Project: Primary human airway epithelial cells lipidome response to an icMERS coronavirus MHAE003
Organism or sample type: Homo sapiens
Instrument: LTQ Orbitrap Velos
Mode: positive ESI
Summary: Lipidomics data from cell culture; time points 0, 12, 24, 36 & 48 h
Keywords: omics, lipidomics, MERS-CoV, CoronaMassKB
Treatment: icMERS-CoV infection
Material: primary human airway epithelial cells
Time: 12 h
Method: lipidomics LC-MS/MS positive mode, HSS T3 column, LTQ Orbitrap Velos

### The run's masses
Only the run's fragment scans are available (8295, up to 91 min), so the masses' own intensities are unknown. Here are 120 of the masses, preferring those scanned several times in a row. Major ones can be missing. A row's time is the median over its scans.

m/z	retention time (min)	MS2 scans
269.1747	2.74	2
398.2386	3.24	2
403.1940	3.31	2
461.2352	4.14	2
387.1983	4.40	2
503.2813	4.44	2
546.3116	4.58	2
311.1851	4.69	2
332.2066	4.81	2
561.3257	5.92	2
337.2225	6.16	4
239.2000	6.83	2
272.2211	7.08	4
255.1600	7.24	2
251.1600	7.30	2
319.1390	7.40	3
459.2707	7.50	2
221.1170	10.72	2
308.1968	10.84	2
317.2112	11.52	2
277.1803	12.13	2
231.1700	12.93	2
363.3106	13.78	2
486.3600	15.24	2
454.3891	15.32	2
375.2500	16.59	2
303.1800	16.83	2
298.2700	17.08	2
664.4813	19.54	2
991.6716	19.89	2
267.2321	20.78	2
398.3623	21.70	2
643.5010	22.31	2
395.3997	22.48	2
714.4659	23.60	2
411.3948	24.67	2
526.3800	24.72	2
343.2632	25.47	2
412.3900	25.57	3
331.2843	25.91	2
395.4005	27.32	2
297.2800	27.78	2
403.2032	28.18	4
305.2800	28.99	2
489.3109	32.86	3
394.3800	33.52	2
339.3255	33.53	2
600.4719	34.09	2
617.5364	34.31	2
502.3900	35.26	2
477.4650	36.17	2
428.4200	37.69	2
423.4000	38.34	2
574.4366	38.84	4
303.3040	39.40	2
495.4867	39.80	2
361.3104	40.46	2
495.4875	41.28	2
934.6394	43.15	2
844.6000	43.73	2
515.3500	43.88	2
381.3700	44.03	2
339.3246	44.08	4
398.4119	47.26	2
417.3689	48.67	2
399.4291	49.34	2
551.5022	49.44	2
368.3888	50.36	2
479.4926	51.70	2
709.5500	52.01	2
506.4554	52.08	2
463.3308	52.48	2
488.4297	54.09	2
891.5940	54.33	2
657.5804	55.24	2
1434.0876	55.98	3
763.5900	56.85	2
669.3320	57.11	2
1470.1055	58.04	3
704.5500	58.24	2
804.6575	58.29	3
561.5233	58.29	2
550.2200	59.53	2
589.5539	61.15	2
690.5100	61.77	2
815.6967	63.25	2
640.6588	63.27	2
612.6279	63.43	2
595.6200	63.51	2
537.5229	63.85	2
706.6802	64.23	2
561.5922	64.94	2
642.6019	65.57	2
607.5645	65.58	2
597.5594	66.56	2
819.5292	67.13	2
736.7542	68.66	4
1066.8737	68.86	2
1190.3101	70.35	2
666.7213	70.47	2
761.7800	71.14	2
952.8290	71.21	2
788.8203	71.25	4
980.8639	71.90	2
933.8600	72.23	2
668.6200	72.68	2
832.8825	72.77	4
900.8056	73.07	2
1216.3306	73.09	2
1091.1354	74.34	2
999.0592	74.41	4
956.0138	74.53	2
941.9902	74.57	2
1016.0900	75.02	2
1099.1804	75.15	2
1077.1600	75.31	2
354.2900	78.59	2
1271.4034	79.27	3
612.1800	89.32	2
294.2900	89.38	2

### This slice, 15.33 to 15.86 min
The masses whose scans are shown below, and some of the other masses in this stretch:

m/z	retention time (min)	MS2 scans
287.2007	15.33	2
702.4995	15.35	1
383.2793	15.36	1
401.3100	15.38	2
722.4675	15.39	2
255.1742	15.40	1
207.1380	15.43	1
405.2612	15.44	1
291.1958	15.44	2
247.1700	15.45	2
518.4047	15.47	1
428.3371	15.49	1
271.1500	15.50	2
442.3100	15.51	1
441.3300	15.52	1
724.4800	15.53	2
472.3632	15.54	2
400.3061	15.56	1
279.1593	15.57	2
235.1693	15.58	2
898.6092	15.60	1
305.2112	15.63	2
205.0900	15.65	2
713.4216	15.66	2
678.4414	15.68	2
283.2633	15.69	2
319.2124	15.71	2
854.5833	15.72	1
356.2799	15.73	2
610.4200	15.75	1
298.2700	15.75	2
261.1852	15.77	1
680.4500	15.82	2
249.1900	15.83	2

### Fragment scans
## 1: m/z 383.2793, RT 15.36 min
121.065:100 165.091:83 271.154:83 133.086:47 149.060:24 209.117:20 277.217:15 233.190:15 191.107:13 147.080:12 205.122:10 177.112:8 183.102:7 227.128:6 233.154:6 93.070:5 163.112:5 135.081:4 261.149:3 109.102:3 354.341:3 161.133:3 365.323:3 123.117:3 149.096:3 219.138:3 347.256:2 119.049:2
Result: [M+H]+ of C22H38O5, probably Triton X-45(n=4), CC(C)(C)CC(C)(C)c1ccc(OCCOCCOCCOCCO)cc1. Estimated probability 0.75.
Peak assignments: 93.070 C7H9+; 121.065 C8H9O+; 135.081 C9H11O+; 147.080 C10H11O+; 149.060 C9H9O2+; 163.112 C11H15O+; 165.091 C10H13O2+; 183.102 C10H15O3+; 191.107 C12H15O2+; 205.122 C13H17O2+; 209.117 C12H17O3+; 227.128 C12H19O4+; 233.190 C16H25O+; 271.154 C14H23O5+; 277.217 C18H29O2+
Structure candidates for C22H38O5 [M+H]+, most likely first: Triton X-45(n=4), CC(C)(C)CC(C)(C)c1ccc(OCCOCCOCCOCCO)cc1 75%; not listed 25%

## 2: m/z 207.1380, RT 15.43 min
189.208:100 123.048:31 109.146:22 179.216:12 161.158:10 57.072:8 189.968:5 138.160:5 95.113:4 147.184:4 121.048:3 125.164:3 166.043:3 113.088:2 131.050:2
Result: Ion formula C13H19O2+; adduct and structure open. This scan alone may not settle the call. Much of the strong signal is not assigned to this ion.

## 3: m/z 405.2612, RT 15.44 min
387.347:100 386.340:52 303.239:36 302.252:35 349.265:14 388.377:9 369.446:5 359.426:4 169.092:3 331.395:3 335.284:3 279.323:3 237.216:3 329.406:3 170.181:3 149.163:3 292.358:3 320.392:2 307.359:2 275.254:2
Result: Elutes with scan 1, and together they fit one molecule, C22H38O5, as [M+H]+ there and [M+Na]+ here. So this ion is probably C22H38NaO5+.

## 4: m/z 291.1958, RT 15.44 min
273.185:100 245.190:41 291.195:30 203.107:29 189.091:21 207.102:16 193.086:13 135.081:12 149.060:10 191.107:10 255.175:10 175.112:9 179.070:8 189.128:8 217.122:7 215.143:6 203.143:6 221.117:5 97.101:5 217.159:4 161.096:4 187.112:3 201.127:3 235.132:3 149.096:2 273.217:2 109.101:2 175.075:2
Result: Likely formula C18H26O3 ([M+H]+, ion C18H27O3+). Estimated probability 0.89.
Peak assignments: 97.101 C7H13+; 135.081 C9H11O+; 149.060 C9H9O2+; 175.112 C12H15O+; 179.070 C10H11O3+; 189.091 C12H13O2+; 189.128 C13H17O+; 191.107 C12H15O2+; 193.086 C11H13O3+ (C7H14 lost); 203.107 C13H15O2+ (C5H12O lost); 203.143 C14H19O+ (C4H8O2 lost); 207.102 C12H15O3+ (C6H12 lost); 215.143 C15H19O+ (C3H8O2 lost); 217.122 C14H17O2+ (C4H10O lost); 217.159 C15H21O+ (C3H6O2 lost); 221.117 C13H17O3+ (C5H10 lost); 245.190 C17H25O+ (CH2O2 lost); 255.175 C18H23O+ (2 H2O lost); 273.185 C18H25O2+ (H2O lost); 291.195 precursor

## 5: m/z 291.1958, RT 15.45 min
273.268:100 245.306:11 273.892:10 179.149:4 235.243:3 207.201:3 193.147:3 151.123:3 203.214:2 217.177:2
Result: Ion formula C18H27O3+; adduct and structure open. This scan alone may not settle the call. Much of the strong signal is not assigned to this ion.

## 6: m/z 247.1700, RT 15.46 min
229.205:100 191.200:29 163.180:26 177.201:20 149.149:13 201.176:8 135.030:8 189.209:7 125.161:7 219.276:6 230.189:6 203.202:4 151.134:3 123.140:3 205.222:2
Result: Ion formula C16H23O2+; adduct and structure open. This scan alone may not settle the call. Much of the strong signal is not assigned to this ion.

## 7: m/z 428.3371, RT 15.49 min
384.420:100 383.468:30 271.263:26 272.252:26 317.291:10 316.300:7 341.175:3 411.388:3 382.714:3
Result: Ion formula C24H46NO5+; adduct and structure open. This scan alone may not settle the call. Much of the strong signal is not assigned to this ion.

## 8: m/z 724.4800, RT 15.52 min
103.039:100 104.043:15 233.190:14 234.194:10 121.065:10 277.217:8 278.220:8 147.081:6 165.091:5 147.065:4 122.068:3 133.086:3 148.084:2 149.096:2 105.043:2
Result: Ion formula C34H71NNaO13+; adduct and structure open. This ion alone may not settle the call. Estimated probability 0.93.
Peak assignments: 103.039 C4H7O3+; 121.065 C8H9O+; 147.065 C6H11O4+; 147.081 C10H11O+; 165.091 C10H13O2+; 233.190 C16H25O+; 277.217 C18H29O2+

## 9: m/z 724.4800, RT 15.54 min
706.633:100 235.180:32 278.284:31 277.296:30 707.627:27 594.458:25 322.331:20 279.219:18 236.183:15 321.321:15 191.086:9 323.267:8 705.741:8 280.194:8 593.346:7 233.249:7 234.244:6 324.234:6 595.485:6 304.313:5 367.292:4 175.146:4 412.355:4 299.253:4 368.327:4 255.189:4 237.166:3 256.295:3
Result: Ion formula C34H71NNaO13+; adduct and structure open. This ion alone may not settle the call. Much of the strong signal is not assigned to this ion.

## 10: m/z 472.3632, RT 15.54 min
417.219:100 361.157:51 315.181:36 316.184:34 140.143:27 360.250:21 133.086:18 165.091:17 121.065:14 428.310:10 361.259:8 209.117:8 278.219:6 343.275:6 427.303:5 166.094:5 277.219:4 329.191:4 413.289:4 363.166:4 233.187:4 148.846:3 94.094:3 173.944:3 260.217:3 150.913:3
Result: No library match. No confident formula. Low-mass fragments fit 140.143 C9H18N+, 121.065 C8H9O+.

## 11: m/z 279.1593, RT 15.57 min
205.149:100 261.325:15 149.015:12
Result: Ion formula C16H23O4+; adduct and structure open. This scan alone may not settle the call. Much of the strong signal is not assigned to this ion.

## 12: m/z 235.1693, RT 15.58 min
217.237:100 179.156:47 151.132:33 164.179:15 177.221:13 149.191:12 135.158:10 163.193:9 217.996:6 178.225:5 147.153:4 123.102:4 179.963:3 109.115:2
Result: Ion formula C15H23O2+; adduct and structure open. This scan alone may not settle the call. Much of the strong signal is not assigned to this ion.

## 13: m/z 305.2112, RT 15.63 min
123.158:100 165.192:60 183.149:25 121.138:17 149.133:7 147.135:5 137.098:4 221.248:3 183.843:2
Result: Ion formula C19H29O3+; adduct and structure open. This scan alone may not settle the call. Much of the strong signal is not assigned to this ion.

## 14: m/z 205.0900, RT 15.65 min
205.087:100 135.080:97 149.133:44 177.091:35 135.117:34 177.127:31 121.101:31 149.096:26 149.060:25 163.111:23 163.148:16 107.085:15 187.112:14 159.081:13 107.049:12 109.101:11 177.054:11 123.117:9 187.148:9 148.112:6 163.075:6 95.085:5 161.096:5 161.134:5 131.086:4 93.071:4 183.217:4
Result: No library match. No confident formula. Low-mass fragments fit 123.117 C9H15+, 109.101 C8H13+, 95.085 C7H11+.

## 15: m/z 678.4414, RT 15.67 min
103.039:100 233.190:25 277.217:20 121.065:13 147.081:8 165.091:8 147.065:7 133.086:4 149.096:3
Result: Likely formula C34H60O12 ([M+NH4]+, ion C34H64NO12+). Estimated probability 0.99.
Peak assignments: 103.039 C4H7O3+; 121.065 C8H9O+; 147.065 C6H11O4+; 147.081 C10H11O+; 165.091 C10H13O2+; 233.190 C16H25O+; 277.217 C18H29O2+
Structure candidates for C34H60O12 [M+NH4]+, most likely first: CC(C)(C)CC(C)(C)c1ccc(OCCOCCOCCOCCOCCOCCOCCOCCOCCOCC(=O)O)cc1 (in silico) 14%; CCCCCCCCc1ccc(OCCOCCOCCOCCOCCOCCOCCOCCOCCOCC(=O)O)cc1 14%; not listed 72%

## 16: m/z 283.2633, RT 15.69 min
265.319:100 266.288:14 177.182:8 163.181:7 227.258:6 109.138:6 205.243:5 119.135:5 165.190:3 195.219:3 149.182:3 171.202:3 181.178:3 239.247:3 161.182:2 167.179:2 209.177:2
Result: Ion formula C18H35O2+; adduct and structure open. This scan alone may not settle the call. Much of the strong signal is not assigned to this ion.

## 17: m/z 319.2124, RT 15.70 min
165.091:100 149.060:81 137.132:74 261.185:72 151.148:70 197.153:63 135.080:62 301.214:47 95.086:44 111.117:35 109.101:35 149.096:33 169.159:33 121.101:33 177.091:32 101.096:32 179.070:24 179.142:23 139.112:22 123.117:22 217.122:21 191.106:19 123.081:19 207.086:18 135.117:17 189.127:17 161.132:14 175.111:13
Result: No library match. Ranked ion formulas (unconfirmed): C17H27N4O2+, score 0.19. Low-mass fragments fit 161.132 C12H17+, 151.148 C11H19+, 137.132 C10H17+, 123.117 C9H15+, 121.101 C9H13+, 111.117 C8H15+, 109.101 C8H13+, 95.086 C7H11+.

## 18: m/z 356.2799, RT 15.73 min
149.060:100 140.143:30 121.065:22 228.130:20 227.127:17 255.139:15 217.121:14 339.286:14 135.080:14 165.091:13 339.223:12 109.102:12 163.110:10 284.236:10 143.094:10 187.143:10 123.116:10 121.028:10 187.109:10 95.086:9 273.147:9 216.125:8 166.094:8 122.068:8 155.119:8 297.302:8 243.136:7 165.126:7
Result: Best ion formula, uncertain: C20H38NO4+. Estimated probability 0.83.
Peak assignments: 95.086 C7H11+; 109.102 C8H13+; 121.028 C7H5O2+; 121.065 C8H9O+; 123.116 C9H15+; 135.080 C9H11O+; 140.143 C9H18N+; 149.060 C9H9O2+; 165.091 C10H13O2+; 227.127 C12H19O4+; 284.236 C20H30N+

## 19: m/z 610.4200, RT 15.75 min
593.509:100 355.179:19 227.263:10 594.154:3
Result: Likely siloxane background ion. This scan alone may not settle the call. Estimated probability 0.93.

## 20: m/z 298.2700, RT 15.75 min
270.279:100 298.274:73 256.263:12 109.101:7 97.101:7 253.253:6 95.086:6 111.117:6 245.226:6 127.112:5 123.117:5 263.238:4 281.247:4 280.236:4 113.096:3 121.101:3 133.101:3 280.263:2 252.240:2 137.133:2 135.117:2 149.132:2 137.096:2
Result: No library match. No confident formula. Low-mass fragments fit 97.101 C7H13+, 95.086 C7H11+.

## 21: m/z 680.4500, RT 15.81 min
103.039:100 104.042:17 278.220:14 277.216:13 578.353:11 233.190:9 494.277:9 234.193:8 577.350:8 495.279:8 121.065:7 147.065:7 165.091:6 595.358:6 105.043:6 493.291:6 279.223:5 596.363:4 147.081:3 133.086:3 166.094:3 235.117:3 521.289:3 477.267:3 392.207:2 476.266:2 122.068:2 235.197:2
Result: Best ion formula, uncertain: C34H64NO12+. What was isolated is the M+2 isotope of that ion. Estimated probability 0.66.

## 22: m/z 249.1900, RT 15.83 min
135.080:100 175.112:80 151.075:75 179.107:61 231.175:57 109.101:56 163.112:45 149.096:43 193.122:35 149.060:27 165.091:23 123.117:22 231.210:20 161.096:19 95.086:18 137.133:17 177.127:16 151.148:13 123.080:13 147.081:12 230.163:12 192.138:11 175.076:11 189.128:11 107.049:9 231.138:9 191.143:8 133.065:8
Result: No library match. No confident formula.

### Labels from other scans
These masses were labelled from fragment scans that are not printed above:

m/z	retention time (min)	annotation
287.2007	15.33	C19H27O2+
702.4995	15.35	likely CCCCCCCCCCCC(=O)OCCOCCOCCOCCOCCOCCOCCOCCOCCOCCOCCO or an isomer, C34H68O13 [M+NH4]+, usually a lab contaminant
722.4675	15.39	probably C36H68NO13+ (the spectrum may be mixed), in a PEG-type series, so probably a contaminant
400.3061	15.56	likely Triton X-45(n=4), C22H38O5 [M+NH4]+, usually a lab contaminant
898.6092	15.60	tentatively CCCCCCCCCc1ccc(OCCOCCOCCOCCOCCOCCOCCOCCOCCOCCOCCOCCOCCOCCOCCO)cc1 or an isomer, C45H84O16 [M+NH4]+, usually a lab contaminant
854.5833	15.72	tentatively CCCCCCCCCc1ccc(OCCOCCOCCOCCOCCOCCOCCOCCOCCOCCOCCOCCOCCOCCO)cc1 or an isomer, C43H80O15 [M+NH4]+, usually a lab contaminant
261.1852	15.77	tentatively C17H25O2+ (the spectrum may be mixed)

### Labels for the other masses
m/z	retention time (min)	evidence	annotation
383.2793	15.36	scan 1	likely Triton X-45(n=4), C22H38O5 [M+H]+, usually a lab contaminant
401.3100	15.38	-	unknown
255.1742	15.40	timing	probably [M+H-2H2O]+ of the molecule that gives 291.1958 (C18H26O3)
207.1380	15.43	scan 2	probably C13H19O2+ (the spectrum may be mixed)
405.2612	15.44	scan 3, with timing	probably [M+Na]+ of the molecule that gives 383.2793 (likely Triton X-45(n=4)), usually a lab contaminant
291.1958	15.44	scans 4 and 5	probably C18H26O3 [M+H]+
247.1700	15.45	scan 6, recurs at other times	probably C16H23O2+ (the spectrum may be mixed) (perhaps background, or a peak's tail)
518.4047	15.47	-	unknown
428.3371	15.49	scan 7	probably C24H46NO5+ (the spectrum may be mixed)
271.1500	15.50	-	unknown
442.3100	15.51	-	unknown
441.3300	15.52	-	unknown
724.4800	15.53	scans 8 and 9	probably C34H71NNaO13+
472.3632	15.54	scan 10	unknown
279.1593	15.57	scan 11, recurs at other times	probably C16H23O4+ (the spectrum may be mixed) (perhaps background, or a peak's tail)
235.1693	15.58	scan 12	probably C15H23O2+ (the spectrum may be mixed)
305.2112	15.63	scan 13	probably C19H29O3+ (the spectrum may be mixed)
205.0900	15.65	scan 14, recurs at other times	unknown (perhaps background, or a peak's tail)
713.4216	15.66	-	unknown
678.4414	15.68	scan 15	probably C34H60O12 [M+NH4]+, in a PEG-type series, so probably a contaminant
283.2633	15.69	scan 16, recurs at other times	probably C18H35O2+ (the spectrum may be mixed) (perhaps background, or a peak's tail)
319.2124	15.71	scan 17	unknown
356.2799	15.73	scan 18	tentatively C20H38NO4+
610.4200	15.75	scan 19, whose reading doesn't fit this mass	unknown
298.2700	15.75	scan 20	unknown
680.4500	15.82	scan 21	perhaps an isotope peak of C34H64NO12+
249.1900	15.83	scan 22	unknown

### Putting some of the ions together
- At 15.36 min, 2 masses probably come from one molecule, likely Triton X-45(n=4) (C22H38O5), usually a lab contaminant: 383.2793 [M+H]+ and 405.2612 [M+Na]+.
- At 15.44 min, 2 masses probably come from one molecule, C18H26O3: 291.1958 [M+H]+ and 255.1742 [M+H-2H2O]+.